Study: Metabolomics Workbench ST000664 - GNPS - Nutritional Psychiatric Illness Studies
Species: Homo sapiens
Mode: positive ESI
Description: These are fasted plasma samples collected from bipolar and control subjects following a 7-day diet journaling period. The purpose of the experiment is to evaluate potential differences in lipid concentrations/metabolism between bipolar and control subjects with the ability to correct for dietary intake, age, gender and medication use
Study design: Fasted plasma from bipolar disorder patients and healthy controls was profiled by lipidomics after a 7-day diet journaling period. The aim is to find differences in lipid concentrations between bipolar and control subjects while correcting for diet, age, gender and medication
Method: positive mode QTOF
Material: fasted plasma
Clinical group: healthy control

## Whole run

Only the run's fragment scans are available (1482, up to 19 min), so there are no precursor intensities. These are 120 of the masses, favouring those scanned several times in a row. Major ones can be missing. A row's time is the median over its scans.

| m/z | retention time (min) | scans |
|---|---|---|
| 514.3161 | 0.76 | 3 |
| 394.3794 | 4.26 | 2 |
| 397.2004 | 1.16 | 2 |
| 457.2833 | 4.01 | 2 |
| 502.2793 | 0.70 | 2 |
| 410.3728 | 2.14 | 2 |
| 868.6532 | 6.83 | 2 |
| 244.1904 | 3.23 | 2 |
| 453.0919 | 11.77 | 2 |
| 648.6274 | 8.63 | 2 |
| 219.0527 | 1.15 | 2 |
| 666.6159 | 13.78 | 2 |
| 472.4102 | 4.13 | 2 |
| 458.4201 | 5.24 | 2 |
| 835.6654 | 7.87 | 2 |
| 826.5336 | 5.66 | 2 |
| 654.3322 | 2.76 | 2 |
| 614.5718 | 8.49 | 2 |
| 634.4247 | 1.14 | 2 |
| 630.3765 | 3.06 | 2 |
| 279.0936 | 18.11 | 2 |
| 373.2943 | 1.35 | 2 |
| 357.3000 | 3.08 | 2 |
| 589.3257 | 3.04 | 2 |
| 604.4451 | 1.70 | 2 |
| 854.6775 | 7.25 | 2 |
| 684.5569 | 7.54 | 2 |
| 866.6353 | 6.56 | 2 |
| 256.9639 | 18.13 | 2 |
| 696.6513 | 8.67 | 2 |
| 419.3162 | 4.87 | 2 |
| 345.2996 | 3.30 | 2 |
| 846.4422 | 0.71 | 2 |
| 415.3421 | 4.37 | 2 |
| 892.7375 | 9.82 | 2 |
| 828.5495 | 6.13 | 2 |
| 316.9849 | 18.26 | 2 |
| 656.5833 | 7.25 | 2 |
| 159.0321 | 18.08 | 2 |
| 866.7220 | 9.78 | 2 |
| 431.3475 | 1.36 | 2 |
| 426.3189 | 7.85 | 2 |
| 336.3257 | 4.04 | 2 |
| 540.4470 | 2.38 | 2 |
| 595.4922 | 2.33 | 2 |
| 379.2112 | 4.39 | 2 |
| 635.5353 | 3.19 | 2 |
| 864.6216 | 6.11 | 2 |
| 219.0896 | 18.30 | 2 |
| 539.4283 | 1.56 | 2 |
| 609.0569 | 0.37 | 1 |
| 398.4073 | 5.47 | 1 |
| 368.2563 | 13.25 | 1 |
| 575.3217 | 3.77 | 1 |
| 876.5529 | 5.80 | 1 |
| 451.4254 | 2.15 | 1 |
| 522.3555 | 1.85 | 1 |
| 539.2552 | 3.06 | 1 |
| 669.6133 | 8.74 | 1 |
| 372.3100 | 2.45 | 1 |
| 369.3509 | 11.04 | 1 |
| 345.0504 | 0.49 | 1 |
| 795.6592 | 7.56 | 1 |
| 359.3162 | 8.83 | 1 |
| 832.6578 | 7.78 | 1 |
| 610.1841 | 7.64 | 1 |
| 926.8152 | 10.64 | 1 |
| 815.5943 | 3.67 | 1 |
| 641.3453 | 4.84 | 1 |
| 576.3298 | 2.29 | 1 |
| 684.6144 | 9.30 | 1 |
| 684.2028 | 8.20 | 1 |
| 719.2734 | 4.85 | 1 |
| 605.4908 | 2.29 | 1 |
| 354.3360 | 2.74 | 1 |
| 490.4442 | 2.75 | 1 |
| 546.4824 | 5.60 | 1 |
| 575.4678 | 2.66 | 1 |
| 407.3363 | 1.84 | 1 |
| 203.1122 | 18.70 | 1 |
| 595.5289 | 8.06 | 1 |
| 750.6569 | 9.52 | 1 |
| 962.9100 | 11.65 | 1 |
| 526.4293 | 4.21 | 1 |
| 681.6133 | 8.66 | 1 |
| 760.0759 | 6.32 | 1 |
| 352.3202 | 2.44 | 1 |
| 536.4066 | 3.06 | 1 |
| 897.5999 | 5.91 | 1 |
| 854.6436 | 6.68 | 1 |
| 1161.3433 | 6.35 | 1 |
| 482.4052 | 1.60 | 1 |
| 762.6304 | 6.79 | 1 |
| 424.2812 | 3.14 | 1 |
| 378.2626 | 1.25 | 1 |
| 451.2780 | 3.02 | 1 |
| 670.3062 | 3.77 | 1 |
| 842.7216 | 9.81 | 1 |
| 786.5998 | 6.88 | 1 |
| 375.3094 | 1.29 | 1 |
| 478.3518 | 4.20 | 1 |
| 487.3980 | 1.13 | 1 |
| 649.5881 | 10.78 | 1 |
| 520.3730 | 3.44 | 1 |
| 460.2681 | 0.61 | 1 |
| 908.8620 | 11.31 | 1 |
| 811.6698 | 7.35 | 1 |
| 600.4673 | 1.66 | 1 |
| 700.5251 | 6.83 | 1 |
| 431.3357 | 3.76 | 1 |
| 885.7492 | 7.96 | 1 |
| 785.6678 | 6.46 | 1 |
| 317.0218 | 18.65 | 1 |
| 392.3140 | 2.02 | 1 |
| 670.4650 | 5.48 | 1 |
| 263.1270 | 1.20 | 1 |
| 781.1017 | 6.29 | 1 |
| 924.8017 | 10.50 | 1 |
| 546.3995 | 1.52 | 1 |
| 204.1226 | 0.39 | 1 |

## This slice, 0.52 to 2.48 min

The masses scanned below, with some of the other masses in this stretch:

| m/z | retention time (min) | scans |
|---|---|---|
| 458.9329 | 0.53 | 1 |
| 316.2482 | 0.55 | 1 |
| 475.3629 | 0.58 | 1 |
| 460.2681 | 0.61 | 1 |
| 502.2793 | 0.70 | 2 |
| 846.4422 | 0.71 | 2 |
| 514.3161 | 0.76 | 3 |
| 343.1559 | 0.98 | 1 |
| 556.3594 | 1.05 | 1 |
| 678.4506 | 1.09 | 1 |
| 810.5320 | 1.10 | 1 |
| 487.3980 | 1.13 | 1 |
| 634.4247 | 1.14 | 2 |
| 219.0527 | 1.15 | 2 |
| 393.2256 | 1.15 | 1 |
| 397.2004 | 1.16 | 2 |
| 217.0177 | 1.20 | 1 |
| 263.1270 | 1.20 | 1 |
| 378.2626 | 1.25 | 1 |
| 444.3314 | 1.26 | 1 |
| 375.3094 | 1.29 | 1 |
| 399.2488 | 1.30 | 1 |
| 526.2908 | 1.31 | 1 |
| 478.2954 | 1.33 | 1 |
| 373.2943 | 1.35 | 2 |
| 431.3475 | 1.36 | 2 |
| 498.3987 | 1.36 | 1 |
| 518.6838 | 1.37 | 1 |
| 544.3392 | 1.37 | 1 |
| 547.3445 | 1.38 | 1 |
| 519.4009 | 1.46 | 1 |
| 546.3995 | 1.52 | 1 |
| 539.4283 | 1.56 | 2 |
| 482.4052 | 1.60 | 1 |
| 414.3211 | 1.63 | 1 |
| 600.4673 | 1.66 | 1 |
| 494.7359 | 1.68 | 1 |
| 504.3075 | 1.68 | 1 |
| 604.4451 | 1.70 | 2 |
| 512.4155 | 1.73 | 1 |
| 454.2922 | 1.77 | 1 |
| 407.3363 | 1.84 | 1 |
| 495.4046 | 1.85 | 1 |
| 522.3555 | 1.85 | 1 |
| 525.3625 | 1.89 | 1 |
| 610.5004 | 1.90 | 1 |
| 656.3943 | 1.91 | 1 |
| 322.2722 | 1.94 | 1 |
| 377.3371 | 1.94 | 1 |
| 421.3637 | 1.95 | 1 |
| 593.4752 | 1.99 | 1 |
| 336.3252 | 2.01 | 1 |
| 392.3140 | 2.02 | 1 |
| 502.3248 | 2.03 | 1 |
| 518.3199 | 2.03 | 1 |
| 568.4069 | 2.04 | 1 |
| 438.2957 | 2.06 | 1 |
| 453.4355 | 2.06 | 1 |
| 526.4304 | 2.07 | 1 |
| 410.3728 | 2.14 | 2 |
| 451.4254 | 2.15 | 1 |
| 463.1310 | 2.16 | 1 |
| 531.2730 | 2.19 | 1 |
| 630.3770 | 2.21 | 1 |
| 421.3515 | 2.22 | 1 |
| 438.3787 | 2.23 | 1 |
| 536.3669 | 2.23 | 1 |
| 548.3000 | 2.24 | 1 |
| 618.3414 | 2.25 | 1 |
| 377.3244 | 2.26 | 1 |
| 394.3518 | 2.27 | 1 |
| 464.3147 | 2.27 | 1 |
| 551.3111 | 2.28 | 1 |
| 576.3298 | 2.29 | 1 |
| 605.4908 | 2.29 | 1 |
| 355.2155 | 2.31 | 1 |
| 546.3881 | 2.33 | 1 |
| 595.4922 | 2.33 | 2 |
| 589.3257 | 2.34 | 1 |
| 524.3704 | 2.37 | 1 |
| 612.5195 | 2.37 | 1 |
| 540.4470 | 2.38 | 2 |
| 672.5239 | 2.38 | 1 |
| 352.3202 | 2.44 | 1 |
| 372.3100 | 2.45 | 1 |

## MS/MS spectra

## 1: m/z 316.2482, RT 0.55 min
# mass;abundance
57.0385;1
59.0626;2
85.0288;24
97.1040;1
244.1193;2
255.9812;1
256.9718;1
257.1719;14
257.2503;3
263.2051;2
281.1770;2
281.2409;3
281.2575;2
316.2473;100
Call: Composition C17H34NO4+; not identified further. Estimated probability 0.99.
Peaks: 316.2473 = C17H34NO4+ (precursor) | 85.0288 = C4H5O2+

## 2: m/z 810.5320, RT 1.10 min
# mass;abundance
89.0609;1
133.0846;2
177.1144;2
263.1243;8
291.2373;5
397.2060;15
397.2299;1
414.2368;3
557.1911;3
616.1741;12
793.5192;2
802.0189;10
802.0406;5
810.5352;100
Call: By mass alone: 89.0609 C4H9O2+.

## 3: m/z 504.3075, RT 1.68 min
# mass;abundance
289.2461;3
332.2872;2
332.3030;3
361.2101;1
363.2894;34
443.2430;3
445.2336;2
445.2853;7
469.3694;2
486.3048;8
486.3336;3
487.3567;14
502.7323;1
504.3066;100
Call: lysophosphatidylethanolamine; LPE 20:3; C25H46NO7P; [M+H]+. Double-bond position and branching are not determined.
Peaks: 504.3066 = C25H47NO7P+ (precursor) | 445.2336 = C22H38O7P+ (C3H9N lost) | 363.2894 = C23H39O3+

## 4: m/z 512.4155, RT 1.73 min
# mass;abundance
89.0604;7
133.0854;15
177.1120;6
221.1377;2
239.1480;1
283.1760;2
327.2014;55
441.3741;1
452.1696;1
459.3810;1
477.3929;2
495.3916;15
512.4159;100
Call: Likely formula C26H54O8 ([M+NH4]+, ion C26H58NO8+). Estimated probability 0.97. Class: Organooxygen compounds.
Peaks: 512.4159 = C26H58NO8+ (precursor) | 495.3916 = C26H55O8+ (NH3 lost) | 327.2014 = C14H31O8+ | 177.1120 = C8H17O4+ | 133.0854 = C6H13O3+ | 89.0604 = C4H9O2+
Possible structures for C26H54O8 [M+NH4]+ (probability): Dodecylheptaglycol, CCCCCCCCCCCCOCCOCCOCCOCCOCCOCCOCCO 0.18 | CCCCCCCCCCC(C)OCCOCCOCCOCCOCCOCCOCCO (in silico) 0.07 | CCCCCCCC(CCCC)OCCOCCOCCOCCOCCOCCOCCO 0.06 | something else 0.69

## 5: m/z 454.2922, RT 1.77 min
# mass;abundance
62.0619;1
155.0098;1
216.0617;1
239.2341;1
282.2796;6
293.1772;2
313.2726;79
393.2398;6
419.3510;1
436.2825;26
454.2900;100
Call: [M+H]+ of LPE 16:0, C21H44NO7P (rule-based lipid annotation). Branching and the place of the chain on the backbone are not determined.
Peaks: 454.2900 = C21H45NO7P+ (precursor) | 436.2825 = C21H43NO6P+ (H2O lost) | 393.2398 = C19H38O6P+ (C2H7NO lost) | 313.2726 = C19H37O3+ | 282.2796 = C18H36NO+

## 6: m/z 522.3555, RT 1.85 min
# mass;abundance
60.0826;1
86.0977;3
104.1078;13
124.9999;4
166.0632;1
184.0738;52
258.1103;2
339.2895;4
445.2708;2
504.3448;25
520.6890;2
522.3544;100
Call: Level 3: LPC 18:1 | C26H52NO7P | [M+H]+. Double-bond position and branching are not determined.
Peaks: 522.3544 = C26H53NO7P+ (precursor) | 504.3448 = C26H51NO6P+ (H2O lost) | 339.2895 = C21H39O3+ | 184.0738 = C5H15NO4P+ | 124.9999 = C2H6O4P+ | 104.1078 = C5H14NO+ | 86.0977 = C5H12N+

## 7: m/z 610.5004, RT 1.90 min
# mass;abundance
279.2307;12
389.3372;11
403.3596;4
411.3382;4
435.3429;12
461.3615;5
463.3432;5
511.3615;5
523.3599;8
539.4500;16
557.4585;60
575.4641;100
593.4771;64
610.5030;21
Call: Likely formula C36H64O6 ([M+NH4]+, ion C36H68NO6+). Estimated probability 0.96.
Peaks: 610.5030 = C36H68NO6+ (precursor) | 593.4771 = C36H65O6+ (NH3 lost) | 575.4641 = C36H63O5+ (H2O + NH3 lost) | 557.4585 = C36H61O4+ (2 H2O + NH3 lost) | 539.4500 = C36H59O3+ | 279.2307 = C18H31O2+

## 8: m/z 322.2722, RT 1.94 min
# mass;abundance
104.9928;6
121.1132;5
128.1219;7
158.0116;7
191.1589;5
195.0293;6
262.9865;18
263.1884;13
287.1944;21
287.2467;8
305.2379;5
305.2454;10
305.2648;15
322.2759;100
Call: Best ion formula, uncertain: C20H36NO2+.

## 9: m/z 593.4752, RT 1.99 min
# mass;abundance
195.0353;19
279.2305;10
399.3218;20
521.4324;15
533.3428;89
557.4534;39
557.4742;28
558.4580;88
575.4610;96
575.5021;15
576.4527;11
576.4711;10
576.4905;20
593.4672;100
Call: Composition C36H65O6+; not identified further. A better scan would help confirm this.

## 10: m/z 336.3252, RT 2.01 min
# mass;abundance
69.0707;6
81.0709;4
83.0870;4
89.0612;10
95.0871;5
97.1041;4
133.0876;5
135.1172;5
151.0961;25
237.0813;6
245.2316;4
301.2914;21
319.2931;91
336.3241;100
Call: Best ion formula, uncertain: C22H42NO+.

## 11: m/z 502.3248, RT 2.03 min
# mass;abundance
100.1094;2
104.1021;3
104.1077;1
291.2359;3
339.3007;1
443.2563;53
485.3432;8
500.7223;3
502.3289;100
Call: Likely formula C24H50NO6P ([M+Na]+, ion C24H50NNaO6P+). Estimated probability 0.91.
Peaks: 502.3289 = C24H50NNaO6P+ (precursor) | 443.2563 = C21H41NaO6P+ (C3H9N lost)

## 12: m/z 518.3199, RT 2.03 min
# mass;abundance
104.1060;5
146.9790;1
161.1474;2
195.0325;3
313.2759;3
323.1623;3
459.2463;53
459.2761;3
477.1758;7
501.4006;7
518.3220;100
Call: Probably LPC 16:0, C24H50NO7P, as [M+Na]+. Estimated probability 0.76.
Peaks: 518.3220 = C24H50NNaO7P+ (precursor) | 459.2463 = C21H41NaO7P+ (C3H9N lost) | 323.1623 = C14H28O6P+ | 313.2759 = C19H37O3+ | 104.1060 = C5H14NO+

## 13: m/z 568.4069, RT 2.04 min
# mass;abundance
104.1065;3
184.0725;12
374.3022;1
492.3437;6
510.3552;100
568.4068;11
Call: Unassigned.

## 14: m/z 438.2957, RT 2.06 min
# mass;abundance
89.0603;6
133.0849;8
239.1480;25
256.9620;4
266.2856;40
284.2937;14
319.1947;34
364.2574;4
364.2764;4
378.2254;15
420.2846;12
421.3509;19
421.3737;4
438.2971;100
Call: Composition C21H45NO6P+; not identified further. A better scan would help confirm this.

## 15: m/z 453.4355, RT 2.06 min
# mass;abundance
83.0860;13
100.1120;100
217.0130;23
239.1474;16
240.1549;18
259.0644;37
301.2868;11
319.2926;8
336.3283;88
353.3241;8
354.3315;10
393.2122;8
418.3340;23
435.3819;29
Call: By mass alone: 100.1120 C6H14N+, 83.0860 C6H11+.

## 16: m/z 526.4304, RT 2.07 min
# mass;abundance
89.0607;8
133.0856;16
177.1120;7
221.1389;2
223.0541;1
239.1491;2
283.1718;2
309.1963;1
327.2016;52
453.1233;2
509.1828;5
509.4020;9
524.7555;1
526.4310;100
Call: Likely formula C27H56O8 ([M+NH4]+, ion C27H60NO8+). Estimated probability 0.92. Class: Organooxygen compounds.
Peaks: 526.4310 = C27H60NO8+ (precursor) | 509.4020 = C27H57O8+ (NH3 lost) | 327.2016 = C14H31O8+

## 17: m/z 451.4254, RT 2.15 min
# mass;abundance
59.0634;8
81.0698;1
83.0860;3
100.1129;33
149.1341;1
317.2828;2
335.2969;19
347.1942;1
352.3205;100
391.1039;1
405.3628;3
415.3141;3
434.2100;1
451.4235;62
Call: Ranked ion formulas (unconfirmed): C28H55N2O2+ 0.86. Top candidate: [M+H]+ of C28H54N2O2. If C28H55N2O2+: peaks explained: 352.3205 C22H42NO2+, 335.2969 C22H39O2+, 100.1129 C6H14N+.

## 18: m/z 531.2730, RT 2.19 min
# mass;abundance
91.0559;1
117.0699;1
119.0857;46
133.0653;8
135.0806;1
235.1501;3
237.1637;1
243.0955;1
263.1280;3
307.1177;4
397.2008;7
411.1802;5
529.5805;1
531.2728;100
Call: Best ion formula, uncertain: C33H39O6+. Another ion of the same compound would help confirm this. Estimated probability 0.85.
Peaks: 531.2728 = C33H39O6+ (precursor) | 411.1802 = C24H27O6+ | 397.2008 = C24H29O5+ | 307.1177 = C16H19O6+ | 263.1280 = C15H19O4+ | 235.1501 = C18H19+ | 133.0653 = C9H9O+ | 119.0857 = C9H11+

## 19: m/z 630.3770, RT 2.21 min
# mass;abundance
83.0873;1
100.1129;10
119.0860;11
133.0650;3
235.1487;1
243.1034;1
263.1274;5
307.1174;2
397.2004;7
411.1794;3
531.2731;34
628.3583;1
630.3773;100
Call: Ranked ion formulas (unconfirmed): C32H57NO9P+ 0.30; C39H52NO6+ 0.12. By mass alone: 119.0860 C9H11+, 100.1129 C6H14N+.

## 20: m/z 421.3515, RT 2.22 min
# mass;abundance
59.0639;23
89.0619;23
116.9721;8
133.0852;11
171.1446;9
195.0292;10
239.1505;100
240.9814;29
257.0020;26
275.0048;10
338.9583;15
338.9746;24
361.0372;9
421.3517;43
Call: Best ion formula, uncertain: C23H49O6+. A better scan would help confirm this.

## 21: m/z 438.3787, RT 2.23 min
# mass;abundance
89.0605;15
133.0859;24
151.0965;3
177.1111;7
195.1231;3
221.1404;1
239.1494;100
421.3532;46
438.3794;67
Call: Likely formula C23H48O6 ([M+NH4]+, ion C23H52NO6+). Estimated probability 0.98.
Peaks: 438.3794 = C23H52NO6+ (precursor) | 421.3532 = C23H49O6+ (NH3 lost) | 239.1494 = C10H23O6+
Possible structures for C23H48O6 [M+NH4]+ (probability): 2-[2-[2-[2-(2-tridecoxyethoxy)ethoxy]ethoxy]ethoxy]ethanol, CCCCCCCCCCCCCOCCOCCOCCOCCOCCO 0.16 | CCCCCCCCCCCC(C)OCCOCCOCCOCCOCCO (in silico) 0.08 | CC(C)CC(C)CCCC(C)CCOCCOCCOCCOCCOCCO 0.03 | something else 0.73

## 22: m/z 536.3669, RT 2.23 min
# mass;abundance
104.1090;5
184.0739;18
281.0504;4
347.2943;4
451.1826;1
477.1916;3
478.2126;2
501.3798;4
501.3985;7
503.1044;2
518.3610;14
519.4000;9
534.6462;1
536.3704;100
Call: Likely formula C27H54NO7P ([M+H]+, ion C27H55NO7P+).

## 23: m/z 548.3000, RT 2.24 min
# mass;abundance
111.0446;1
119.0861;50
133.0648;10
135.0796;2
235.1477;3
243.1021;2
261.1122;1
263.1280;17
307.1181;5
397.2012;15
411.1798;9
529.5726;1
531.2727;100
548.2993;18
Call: Likely formula C33H38O6 ([M+NH4]+, ion C33H42NO6+). Estimated probability 0.90.
Peaks: 548.2993 = C33H42NO6+ (precursor) | 531.2727 = C33H39O6+ (NH3 lost) | 411.1798 = C24H27O6+ | 397.2012 = C24H29O5+ | 307.1181 = C16H19O6+ | 263.1280 = C15H19O4+ | 133.0648 = C9H9O+ | 119.0861 = C9H11+

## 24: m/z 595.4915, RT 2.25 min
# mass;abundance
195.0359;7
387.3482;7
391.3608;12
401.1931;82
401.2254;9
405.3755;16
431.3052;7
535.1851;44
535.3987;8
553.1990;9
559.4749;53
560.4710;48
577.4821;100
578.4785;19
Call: Composition C36H67O6+; not identified further. A better scan would help confirm this.

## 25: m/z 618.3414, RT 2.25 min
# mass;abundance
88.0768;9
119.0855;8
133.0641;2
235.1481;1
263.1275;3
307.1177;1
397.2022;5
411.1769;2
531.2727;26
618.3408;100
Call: Ranked ion formulas (unconfirmed): C37H48NO7+ 0.27; C30H53NO10P+ 0.23. By mass alone: 119.0855 C9H11+, 88.0768 C4H10NO+.

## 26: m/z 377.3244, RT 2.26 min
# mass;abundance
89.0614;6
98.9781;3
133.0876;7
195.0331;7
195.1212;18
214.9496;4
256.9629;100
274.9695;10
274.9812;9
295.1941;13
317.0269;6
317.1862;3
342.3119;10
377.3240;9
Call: Best ion formula, uncertain: C21H45O5+. A better scan would help confirm this. Much of the strong signal is not assigned to this ion.

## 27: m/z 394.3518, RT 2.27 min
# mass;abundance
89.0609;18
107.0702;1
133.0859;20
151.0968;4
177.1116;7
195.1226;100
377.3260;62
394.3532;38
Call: Likely formula C21H44O5 ([M+NH4]+, ion C21H48NO5+). Estimated probability 0.95. Class: Organooxygen compounds.
Peaks: 394.3532 = C21H48NO5+ (precursor) | 377.3260 = C21H45O5+ (NH3 lost) | 195.1226 = C8H19O5+ | 151.0968 = C6H15O4+
Possible structures for C21H44O5 [M+NH4]+ (probability): 2-[2-[2-(2-tridecoxyethoxy)ethoxy]ethoxy]ethanol, CCCCCCCCCCCCCOCCOCCOCCOCCO 0.26 | 2-[2-[2-[2-(11-methyldodecoxy)ethoxy]ethoxy]ethoxy]ethanol, CC(C)CCCCCCCCCCOCCOCCOCCOCCO 0.03 | something else 0.71

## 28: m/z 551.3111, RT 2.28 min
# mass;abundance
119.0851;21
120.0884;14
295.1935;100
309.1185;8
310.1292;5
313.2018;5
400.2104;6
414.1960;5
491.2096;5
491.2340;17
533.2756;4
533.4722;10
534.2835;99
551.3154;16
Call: Neutral losses: NH3 to 534.2835. By mass alone: 119.0851 C9H11+.

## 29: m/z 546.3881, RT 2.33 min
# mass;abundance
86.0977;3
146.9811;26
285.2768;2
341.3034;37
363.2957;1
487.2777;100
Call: Best ion formula, uncertain: C27H58NNaO6P+.

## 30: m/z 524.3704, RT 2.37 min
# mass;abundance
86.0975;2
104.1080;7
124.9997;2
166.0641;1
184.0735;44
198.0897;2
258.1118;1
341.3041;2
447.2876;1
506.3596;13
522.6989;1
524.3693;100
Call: lysophosphatidylcholine; LPC 18:0; C26H54NO7P; [M+H]+. Branching and the place of the chain on the backbone are not determined.
Peaks: 524.3693 = C26H55NO7P+ (precursor) | 506.3596 = C26H53NO6P+ (H2O lost) | 341.3041 = C21H41O3+ | 198.0897 = C6H17NO4P+ | 184.0735 = C5H15NO4P+ | 124.9997 = C2H6O4P+ | 104.1080 = C5H14NO+ | 86.0975 = C5H12N+

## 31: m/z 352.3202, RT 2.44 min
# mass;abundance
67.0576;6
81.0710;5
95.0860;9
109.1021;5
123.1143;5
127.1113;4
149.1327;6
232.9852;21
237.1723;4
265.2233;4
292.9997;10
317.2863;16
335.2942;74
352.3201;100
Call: Composition C22H42NO2+; not identified further. Estimated probability 1.00.
Peaks: 352.3201 = C22H42NO2+ (precursor) | 335.2942 = C22H39O2+ (NH3 lost) | 317.2863 = C22H37O+ (H2O + NH3 lost) | 149.1327 = C11H17+ | 127.1113 = C8H15O+ | 109.1021 = C8H13+ | 95.0860 = C7H11+ | 81.0710 = C6H9+

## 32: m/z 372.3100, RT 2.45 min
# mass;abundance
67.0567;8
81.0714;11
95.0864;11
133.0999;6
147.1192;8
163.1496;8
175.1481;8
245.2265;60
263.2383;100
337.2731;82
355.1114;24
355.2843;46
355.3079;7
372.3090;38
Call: Composition C21H42NO4+; not identified further. Estimated probability 1.00. Class: Fatty Acyls.
Peaks: 372.3090 = C21H42NO4+ (precursor) | 355.2843 = C21H39O4+ (NH3 lost) | 337.2731 = C21H37O3+ (H2O + NH3 lost) | 263.2383 = C18H31O+ | 245.2265 = C18H29+ | 175.1481 = C13H19+ | 95.0864 = C7H11+

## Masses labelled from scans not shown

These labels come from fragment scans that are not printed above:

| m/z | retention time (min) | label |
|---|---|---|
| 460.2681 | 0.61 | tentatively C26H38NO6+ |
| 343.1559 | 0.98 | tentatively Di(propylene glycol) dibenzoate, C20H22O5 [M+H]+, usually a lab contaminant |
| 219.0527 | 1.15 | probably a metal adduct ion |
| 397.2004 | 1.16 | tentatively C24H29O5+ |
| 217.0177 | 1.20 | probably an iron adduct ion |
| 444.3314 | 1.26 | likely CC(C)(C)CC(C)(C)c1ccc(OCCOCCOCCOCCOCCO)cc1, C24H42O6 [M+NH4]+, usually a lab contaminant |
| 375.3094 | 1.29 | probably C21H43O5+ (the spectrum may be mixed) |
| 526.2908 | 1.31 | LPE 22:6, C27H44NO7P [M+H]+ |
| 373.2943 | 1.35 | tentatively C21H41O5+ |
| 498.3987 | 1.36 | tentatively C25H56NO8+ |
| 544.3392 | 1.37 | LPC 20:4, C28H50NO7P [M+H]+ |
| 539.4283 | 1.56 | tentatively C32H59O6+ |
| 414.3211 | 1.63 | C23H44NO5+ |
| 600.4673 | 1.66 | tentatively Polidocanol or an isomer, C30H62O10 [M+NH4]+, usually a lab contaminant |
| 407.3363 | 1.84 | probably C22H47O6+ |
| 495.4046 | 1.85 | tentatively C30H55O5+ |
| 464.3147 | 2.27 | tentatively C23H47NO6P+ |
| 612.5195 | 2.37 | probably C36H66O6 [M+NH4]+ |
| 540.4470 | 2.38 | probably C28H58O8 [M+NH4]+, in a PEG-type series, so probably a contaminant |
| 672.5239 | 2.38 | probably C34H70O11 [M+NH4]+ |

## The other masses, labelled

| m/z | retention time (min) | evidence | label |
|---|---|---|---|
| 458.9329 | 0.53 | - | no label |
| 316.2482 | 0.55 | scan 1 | C17H34NO4+ |
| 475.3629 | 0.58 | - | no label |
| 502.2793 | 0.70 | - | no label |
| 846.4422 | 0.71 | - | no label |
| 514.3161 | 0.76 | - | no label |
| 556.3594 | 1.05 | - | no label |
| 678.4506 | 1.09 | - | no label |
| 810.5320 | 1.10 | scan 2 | no label |
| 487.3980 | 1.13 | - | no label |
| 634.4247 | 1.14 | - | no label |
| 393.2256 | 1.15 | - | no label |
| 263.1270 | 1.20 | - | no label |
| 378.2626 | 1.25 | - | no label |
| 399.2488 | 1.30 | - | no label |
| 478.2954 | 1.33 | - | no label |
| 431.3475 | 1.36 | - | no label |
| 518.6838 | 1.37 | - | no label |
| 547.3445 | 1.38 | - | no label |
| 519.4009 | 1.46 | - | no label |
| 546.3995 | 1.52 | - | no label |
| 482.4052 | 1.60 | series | probably a PEG-type polymer or detergent, one of a series 44.026 Da apart in neutral mass |
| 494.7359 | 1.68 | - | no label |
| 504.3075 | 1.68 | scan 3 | LPE 20:3, C25H46NO7P [M+H]+ |
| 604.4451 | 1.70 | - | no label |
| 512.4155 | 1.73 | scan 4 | probably C26H54O8 [M+NH4]+ |
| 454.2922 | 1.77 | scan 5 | LPE 16:0, C21H44NO7P [M+H]+ |
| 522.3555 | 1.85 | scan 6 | LPC 18:1, C26H52NO7P [M+H]+ |
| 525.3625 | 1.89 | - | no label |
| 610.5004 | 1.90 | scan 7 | probably C36H64O6 [M+NH4]+ |
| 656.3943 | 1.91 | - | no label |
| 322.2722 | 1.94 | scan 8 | tentatively C20H36NO2+ |
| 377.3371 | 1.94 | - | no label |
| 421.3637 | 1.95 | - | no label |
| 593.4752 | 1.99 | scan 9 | probably C36H65O6+ |
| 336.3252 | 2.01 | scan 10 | tentatively C22H42NO+ |
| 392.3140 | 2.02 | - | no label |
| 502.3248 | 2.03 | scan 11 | probably C24H50NO6P [M+Na]+ |
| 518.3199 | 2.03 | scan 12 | likely LPC 16:0, C24H50NO7P [M+Na]+ |
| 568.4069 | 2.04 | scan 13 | no label |
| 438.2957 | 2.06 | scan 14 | probably C21H45NO6P+ |
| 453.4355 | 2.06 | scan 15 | no label |
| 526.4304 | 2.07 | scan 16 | probably C27H56O8 [M+NH4]+, in a PEG-type series, so probably a contaminant |
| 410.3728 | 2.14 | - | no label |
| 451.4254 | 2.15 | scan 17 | no label |
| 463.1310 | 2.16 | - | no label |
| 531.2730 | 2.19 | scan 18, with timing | probably [M+H]+ of the molecule that gives 548.3000 (C33H38O6) |
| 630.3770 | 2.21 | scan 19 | no label |
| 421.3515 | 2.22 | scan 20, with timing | probably [M+H]+ of the molecule that gives 438.3787 (C23H48O6), in a PEG-type series, so probably a contaminant |
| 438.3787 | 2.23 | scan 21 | probably C23H48O6 [M+NH4]+, in a PEG-type series, so probably a contaminant |
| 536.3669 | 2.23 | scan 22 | probably C27H54NO7P [M+H]+ |
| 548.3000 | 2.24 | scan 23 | probably C33H38O6 [M+NH4]+ |
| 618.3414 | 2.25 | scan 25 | no label |
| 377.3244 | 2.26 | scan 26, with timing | probably [M+H]+ of the molecule that gives 394.3518 (C21H44O5), in a PEG-type series, so probably a contaminant |
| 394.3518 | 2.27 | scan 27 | probably C21H44O5 [M+NH4]+, in a PEG-type series, so probably a contaminant |
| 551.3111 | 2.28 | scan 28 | no label |
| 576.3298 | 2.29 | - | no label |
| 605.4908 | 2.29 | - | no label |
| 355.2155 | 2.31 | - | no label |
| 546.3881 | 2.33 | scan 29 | tentatively C27H58NNaO6P+ |
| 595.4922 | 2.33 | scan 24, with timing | probably [M+H]+ of the molecule that gives 612.5195 (C36H66O6) |
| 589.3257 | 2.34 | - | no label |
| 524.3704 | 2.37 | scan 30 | LPC 18:0, C26H54NO7P [M+H]+ |
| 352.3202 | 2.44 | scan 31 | C22H42NO2+ |
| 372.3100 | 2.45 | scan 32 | C21H42NO4+ |

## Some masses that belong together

- At 2.23 min, 2 masses probably come from one molecule, C23H48O6, in a PEG-type series, so probably a contaminant: 438.3787 [M+NH4]+ and 421.3515 [M+H]+.
- At 2.24 min, 2 masses probably come from one molecule, C33H38O6: 548.3000 [M+NH4]+ and 531.2730 [M+H]+.
- At 2.27 min, 2 masses probably come from one molecule, C21H44O5, in a PEG-type series, so probably a contaminant: 394.3518 [M+NH4]+ and 377.3244 [M+H]+.
- At 2.37 min, 2 masses probably come from one molecule, C36H66O6: 612.5195 [M+NH4]+ and 595.4922 [M+H]+.